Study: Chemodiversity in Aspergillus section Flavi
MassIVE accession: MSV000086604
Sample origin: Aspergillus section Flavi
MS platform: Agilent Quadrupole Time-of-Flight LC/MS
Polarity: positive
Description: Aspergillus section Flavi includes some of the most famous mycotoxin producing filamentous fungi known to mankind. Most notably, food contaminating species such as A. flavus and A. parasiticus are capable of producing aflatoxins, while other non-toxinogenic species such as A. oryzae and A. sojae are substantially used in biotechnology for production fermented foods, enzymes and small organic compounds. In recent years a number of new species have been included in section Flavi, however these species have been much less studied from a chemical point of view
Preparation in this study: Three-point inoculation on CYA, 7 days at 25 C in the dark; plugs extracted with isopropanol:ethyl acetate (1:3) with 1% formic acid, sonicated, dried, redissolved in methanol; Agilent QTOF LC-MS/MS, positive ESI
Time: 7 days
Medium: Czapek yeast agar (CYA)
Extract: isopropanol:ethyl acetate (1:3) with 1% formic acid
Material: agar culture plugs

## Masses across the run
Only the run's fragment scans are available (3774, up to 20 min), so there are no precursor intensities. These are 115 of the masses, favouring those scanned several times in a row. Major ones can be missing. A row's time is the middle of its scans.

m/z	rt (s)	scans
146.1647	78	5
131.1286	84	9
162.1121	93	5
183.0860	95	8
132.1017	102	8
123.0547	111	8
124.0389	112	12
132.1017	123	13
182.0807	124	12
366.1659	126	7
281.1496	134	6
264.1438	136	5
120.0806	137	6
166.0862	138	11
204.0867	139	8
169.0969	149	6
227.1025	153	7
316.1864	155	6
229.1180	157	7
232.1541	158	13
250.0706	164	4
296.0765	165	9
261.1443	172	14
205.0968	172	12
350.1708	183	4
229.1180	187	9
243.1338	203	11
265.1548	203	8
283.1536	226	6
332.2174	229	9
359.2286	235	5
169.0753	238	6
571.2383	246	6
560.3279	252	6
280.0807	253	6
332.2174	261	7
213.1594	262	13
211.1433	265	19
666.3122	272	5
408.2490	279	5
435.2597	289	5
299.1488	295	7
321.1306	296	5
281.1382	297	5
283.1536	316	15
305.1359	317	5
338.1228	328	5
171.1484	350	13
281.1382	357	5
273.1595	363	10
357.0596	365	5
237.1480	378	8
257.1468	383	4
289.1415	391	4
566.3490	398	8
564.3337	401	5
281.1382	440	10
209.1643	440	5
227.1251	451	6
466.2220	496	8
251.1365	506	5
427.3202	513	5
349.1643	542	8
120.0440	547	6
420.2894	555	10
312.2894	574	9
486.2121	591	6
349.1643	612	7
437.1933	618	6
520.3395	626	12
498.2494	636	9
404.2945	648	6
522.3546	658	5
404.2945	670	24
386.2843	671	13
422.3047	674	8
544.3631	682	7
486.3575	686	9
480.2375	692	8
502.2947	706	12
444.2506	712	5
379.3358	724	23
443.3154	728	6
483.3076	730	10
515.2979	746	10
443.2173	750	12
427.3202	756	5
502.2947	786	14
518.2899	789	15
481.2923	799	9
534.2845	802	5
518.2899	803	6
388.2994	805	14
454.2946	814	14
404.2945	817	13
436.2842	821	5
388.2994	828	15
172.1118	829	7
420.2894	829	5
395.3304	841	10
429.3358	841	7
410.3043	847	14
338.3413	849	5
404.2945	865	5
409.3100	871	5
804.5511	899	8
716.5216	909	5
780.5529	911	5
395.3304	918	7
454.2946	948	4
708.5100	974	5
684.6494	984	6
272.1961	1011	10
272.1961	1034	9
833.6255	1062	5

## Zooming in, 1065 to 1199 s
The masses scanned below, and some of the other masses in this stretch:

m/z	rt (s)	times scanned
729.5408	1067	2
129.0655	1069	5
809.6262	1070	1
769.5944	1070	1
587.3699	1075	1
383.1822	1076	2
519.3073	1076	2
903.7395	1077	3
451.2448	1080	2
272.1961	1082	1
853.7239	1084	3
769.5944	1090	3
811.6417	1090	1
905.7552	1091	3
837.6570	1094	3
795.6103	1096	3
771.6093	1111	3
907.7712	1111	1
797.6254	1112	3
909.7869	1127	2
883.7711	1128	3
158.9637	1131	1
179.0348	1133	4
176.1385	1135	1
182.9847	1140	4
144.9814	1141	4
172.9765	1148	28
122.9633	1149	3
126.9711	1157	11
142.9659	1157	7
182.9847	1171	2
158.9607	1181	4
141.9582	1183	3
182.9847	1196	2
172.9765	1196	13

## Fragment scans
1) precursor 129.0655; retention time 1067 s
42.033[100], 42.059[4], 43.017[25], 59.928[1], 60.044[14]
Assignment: Tentative composition C5H9N2O2+.
Candidates, with the chance of each:
- 0.09 CC(=O)NCC(N)C(=O)O as [M+H-H2O]+
- 0.04 N-(2-oxoazetidin-3-yl)acetamide, CC(=O)NC1CNC1=O as [M+H]+
- 0.87 something else
Annotated peaks:
- 42.033 C2H4N+ loss of C3H5NO2
- 43.017 C2H3O+ loss of C3H6N2O
- 60.044 C2H6NO+ loss of C3H3NO

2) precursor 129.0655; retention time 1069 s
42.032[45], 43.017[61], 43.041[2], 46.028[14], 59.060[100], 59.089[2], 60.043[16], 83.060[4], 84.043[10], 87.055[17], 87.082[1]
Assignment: Ion formula C5H9N2O2+; adduct and structure open. A better scan would help confirm this.

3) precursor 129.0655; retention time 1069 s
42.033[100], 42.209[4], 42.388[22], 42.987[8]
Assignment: Ion formula C5H9N2O2+; adduct and structure open. A better scan would help confirm this.
Annotated peaks:
- 42.033 C2H4N+ loss of C3H5NO2

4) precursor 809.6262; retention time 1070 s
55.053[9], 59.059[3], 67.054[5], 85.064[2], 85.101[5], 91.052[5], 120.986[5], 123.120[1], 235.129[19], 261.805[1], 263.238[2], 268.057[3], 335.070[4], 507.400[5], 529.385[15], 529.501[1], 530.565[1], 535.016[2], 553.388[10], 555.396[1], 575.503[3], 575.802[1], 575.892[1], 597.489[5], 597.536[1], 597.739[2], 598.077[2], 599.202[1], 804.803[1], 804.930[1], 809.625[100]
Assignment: By mass alone: 85.101 C6H13+, 67.054 C5H7+, 59.059 C2H7N2+.

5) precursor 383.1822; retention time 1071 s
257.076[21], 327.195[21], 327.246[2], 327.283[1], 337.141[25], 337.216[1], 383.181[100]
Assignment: Tentative composition C21H28NaO5+.
Annotated peaks:
- 337.141 C19H22NaO4+ loss of C2H6O
- 383.181 precursor

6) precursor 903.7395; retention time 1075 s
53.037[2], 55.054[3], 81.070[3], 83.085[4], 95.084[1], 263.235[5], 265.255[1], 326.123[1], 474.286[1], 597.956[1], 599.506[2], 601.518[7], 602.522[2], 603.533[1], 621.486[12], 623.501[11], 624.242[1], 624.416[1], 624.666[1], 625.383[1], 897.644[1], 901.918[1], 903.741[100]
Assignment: Tentative composition C59H99O6+.
Annotated peaks:
- 55.054 C4H7+
- 81.070 C6H9+
- 83.085 C6H11+
- 95.084 C7H11+
- 263.235 C18H31O+
- 601.518 C39H69O4+
- 603.533 C39H71O4+
- 621.486 C41H65O4+
- 623.501 C41H67O4+
- 903.741 precursor

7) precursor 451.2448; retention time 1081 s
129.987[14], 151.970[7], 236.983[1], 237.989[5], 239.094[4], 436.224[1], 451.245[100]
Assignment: Tentative composition C26H36NaO5+. A better scan would help confirm this.

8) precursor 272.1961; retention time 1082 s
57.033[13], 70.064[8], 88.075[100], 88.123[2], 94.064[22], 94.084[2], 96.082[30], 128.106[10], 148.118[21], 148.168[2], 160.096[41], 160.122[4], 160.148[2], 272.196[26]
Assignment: Formula candidates: C13H26N3O3+ 0.66. If right, neutral C13H25N3O3, [M+H]+. Under C13H26N3O3+: fragment formulas: 160.096 C7H14NO3+, 128.106 C7H14NO+, 94.064 C6H8N+, 88.075 C4H10NO+, 70.064 C4H8N+, 57.033 C3H5O+.

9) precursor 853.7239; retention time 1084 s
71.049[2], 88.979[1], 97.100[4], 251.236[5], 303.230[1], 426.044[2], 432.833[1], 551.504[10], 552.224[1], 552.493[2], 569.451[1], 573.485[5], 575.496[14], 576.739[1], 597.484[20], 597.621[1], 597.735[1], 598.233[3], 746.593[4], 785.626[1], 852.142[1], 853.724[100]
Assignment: Tentative composition C53H98NaO6+.
Annotated peaks:
- 71.049 C4H7O+
- 97.100 C7H13+
- 251.236 C17H31O+
- 551.504 C35H67O4+
- 569.451 C35H62NaO4+
- 597.484 C37H66NaO4+
- 853.724 precursor

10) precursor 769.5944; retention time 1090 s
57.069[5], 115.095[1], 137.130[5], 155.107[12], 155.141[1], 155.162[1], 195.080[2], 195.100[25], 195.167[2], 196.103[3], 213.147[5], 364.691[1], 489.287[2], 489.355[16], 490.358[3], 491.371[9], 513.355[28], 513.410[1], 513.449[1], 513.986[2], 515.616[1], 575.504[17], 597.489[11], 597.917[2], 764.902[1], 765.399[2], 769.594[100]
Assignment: Tentative composition C46H82NaO7+.
Annotated peaks:
- 57.069 C4H9+
- 155.107 C9H15O2+
- 195.080 C14H11O+
- 195.100 C11H15O3+
- 213.147 C12H21O3+
- 513.355 C30H50NaO5+
- 513.410 C28H58NaO6+
- 513.449 C31H61O5+
- 575.504 C37H67O4+ loss of C9H15NaO3
- 597.489 C39H65O4+
- 769.594 precursor

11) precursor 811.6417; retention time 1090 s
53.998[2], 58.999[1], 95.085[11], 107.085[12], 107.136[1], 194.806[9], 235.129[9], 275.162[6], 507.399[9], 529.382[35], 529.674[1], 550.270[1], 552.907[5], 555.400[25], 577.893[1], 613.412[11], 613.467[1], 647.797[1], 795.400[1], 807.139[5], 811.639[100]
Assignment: By mass alone: 107.085 C8H11+, 95.085 C7H11+.

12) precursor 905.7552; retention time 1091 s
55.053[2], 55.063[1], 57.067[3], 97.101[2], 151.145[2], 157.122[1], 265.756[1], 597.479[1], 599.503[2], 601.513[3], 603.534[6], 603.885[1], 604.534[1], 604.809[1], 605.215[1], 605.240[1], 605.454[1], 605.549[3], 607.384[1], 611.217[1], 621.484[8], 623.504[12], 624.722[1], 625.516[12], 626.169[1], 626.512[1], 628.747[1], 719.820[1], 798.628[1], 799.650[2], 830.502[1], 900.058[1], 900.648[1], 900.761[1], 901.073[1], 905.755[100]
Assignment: Tentative composition C59H101O6+.
Annotated peaks:
- 55.053 C4H7+
- 97.101 C7H13+
- 157.122 C9H17O2+
- 599.503 C39H67O4+
- 603.534 C39H71O4+
- 605.454 C40H61O4+
- 605.549 C39H73O4+
- 621.484 C41H65O4+
- 623.504 C41H67O4+
- 625.516 C41H69O4+
- 905.755 precursor

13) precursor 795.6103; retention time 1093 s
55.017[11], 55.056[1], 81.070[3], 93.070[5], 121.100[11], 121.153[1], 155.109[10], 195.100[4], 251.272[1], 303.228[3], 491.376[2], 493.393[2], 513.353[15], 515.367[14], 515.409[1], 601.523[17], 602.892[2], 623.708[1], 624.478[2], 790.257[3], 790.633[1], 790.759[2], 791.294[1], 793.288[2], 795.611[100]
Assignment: Tentative composition C48H84NaO7+. A better scan would help confirm this.
Annotated peaks:
- 81.070 C6H9+
- 93.070 C7H9+
- 121.100 C9H13+
- 195.100 C9H16NaO3+
- 303.228 C18H32NaO2+
- 513.353 C30H50NaO5+
- 515.367 C30H52NaO5+
- 515.409 C33H55O4+
- 795.611 precursor

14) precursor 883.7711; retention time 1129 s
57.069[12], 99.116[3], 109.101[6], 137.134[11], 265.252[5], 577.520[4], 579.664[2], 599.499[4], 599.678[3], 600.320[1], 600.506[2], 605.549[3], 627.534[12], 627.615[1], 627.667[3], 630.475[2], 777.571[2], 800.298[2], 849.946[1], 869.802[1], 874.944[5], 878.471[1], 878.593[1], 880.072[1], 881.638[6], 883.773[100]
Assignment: Tentative composition C57H103O6+.
Annotated peaks:
- 57.069 C4H9+
- 99.116 C7H15+
- 109.101 C8H13+
- 265.252 C18H33O+
- 577.520 C37H69O4+
- 599.499 C39H67O4+
- 605.549 C39H73O4+
- 627.534 C41H71O4+
- 883.773 precursor

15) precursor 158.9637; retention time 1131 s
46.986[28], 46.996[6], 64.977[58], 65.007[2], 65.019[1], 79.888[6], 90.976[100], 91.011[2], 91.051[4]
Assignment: Reads as salt cluster ion.

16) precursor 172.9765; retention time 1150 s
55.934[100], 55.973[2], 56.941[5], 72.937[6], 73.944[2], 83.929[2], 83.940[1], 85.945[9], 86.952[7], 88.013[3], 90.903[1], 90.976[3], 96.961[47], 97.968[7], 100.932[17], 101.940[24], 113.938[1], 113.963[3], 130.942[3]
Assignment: Reads as inorganic or metal-containing ion.

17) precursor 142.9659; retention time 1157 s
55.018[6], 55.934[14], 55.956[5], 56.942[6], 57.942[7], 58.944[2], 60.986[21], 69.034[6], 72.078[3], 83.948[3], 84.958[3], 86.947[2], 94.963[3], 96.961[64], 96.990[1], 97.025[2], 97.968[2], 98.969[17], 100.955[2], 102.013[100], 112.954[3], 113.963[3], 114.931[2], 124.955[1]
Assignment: Tentative composition C3H5Cl2O2+. Some main peaks are unassigned, so the spectrum may be mixed.

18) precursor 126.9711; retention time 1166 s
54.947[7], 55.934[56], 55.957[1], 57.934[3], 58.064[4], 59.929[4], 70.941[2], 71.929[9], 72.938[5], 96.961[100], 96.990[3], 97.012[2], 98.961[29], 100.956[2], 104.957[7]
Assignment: Reads as inorganic or metal-containing ion.

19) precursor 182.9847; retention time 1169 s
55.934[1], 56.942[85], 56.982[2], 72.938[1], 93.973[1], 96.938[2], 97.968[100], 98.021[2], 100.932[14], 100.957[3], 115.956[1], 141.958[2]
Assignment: Likely iron adduct ion: FeC5H7N2O2+.

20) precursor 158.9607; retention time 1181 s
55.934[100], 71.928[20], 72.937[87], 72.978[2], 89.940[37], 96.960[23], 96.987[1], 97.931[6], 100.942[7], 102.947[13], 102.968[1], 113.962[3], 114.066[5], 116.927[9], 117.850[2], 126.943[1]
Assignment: Reads as inorganic or metal-containing ion.

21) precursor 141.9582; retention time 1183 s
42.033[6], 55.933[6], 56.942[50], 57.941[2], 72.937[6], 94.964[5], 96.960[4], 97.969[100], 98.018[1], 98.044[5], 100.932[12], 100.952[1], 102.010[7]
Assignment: Reads as inorganic or metal-containing ion.

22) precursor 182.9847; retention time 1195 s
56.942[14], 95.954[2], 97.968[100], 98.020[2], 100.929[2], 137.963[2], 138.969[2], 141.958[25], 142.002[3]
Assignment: Likely iron adduct ion: FeC5H7N2O2+.

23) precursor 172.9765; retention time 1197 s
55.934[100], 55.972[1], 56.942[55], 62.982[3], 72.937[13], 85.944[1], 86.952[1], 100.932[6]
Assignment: Reads as inorganic or metal-containing ion.

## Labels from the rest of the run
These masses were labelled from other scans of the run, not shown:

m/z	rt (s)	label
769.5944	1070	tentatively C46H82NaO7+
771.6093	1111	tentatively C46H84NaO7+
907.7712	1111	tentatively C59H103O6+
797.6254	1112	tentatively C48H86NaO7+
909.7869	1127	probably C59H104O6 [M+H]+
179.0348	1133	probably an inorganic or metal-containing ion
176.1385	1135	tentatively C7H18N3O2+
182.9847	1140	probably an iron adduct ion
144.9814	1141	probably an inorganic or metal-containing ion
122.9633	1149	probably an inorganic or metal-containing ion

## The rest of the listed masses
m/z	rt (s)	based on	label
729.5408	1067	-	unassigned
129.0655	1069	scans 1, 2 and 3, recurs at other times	tentatively C5H9N2O2+ (perhaps background, or a peak's tail)
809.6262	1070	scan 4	unassigned
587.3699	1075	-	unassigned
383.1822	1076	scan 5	tentatively C21H28NaO5+
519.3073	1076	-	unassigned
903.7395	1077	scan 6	tentatively C59H99O6+
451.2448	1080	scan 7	tentatively C26H36NaO5+
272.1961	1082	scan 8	unassigned
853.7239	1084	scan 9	tentatively C53H98NaO6+
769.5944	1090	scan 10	tentatively C46H82NaO7+
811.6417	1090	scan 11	unassigned
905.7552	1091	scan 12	tentatively C59H101O6+
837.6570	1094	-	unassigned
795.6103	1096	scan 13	tentatively C48H84NaO7+
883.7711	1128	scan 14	tentatively C57H103O6+
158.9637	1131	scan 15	probably a salt cluster ion
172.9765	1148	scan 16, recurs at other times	probably an inorganic or metal-containing ion (perhaps background, or a peak's tail)
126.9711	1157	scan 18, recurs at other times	probably an inorganic or metal-containing ion (perhaps background, or a peak's tail)
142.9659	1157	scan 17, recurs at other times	tentatively C3H5Cl2O2+ (the spectrum may be mixed) (perhaps background, or a peak's tail)
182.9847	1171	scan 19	probably an iron adduct ion
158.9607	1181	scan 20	probably an inorganic or metal-containing ion
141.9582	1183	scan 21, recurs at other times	probably an inorganic or metal-containing ion (perhaps background, or a peak's tail)
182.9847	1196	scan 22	probably an iron adduct ion
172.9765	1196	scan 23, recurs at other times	probably an inorganic or metal-containing ion (perhaps background, or a peak's tail)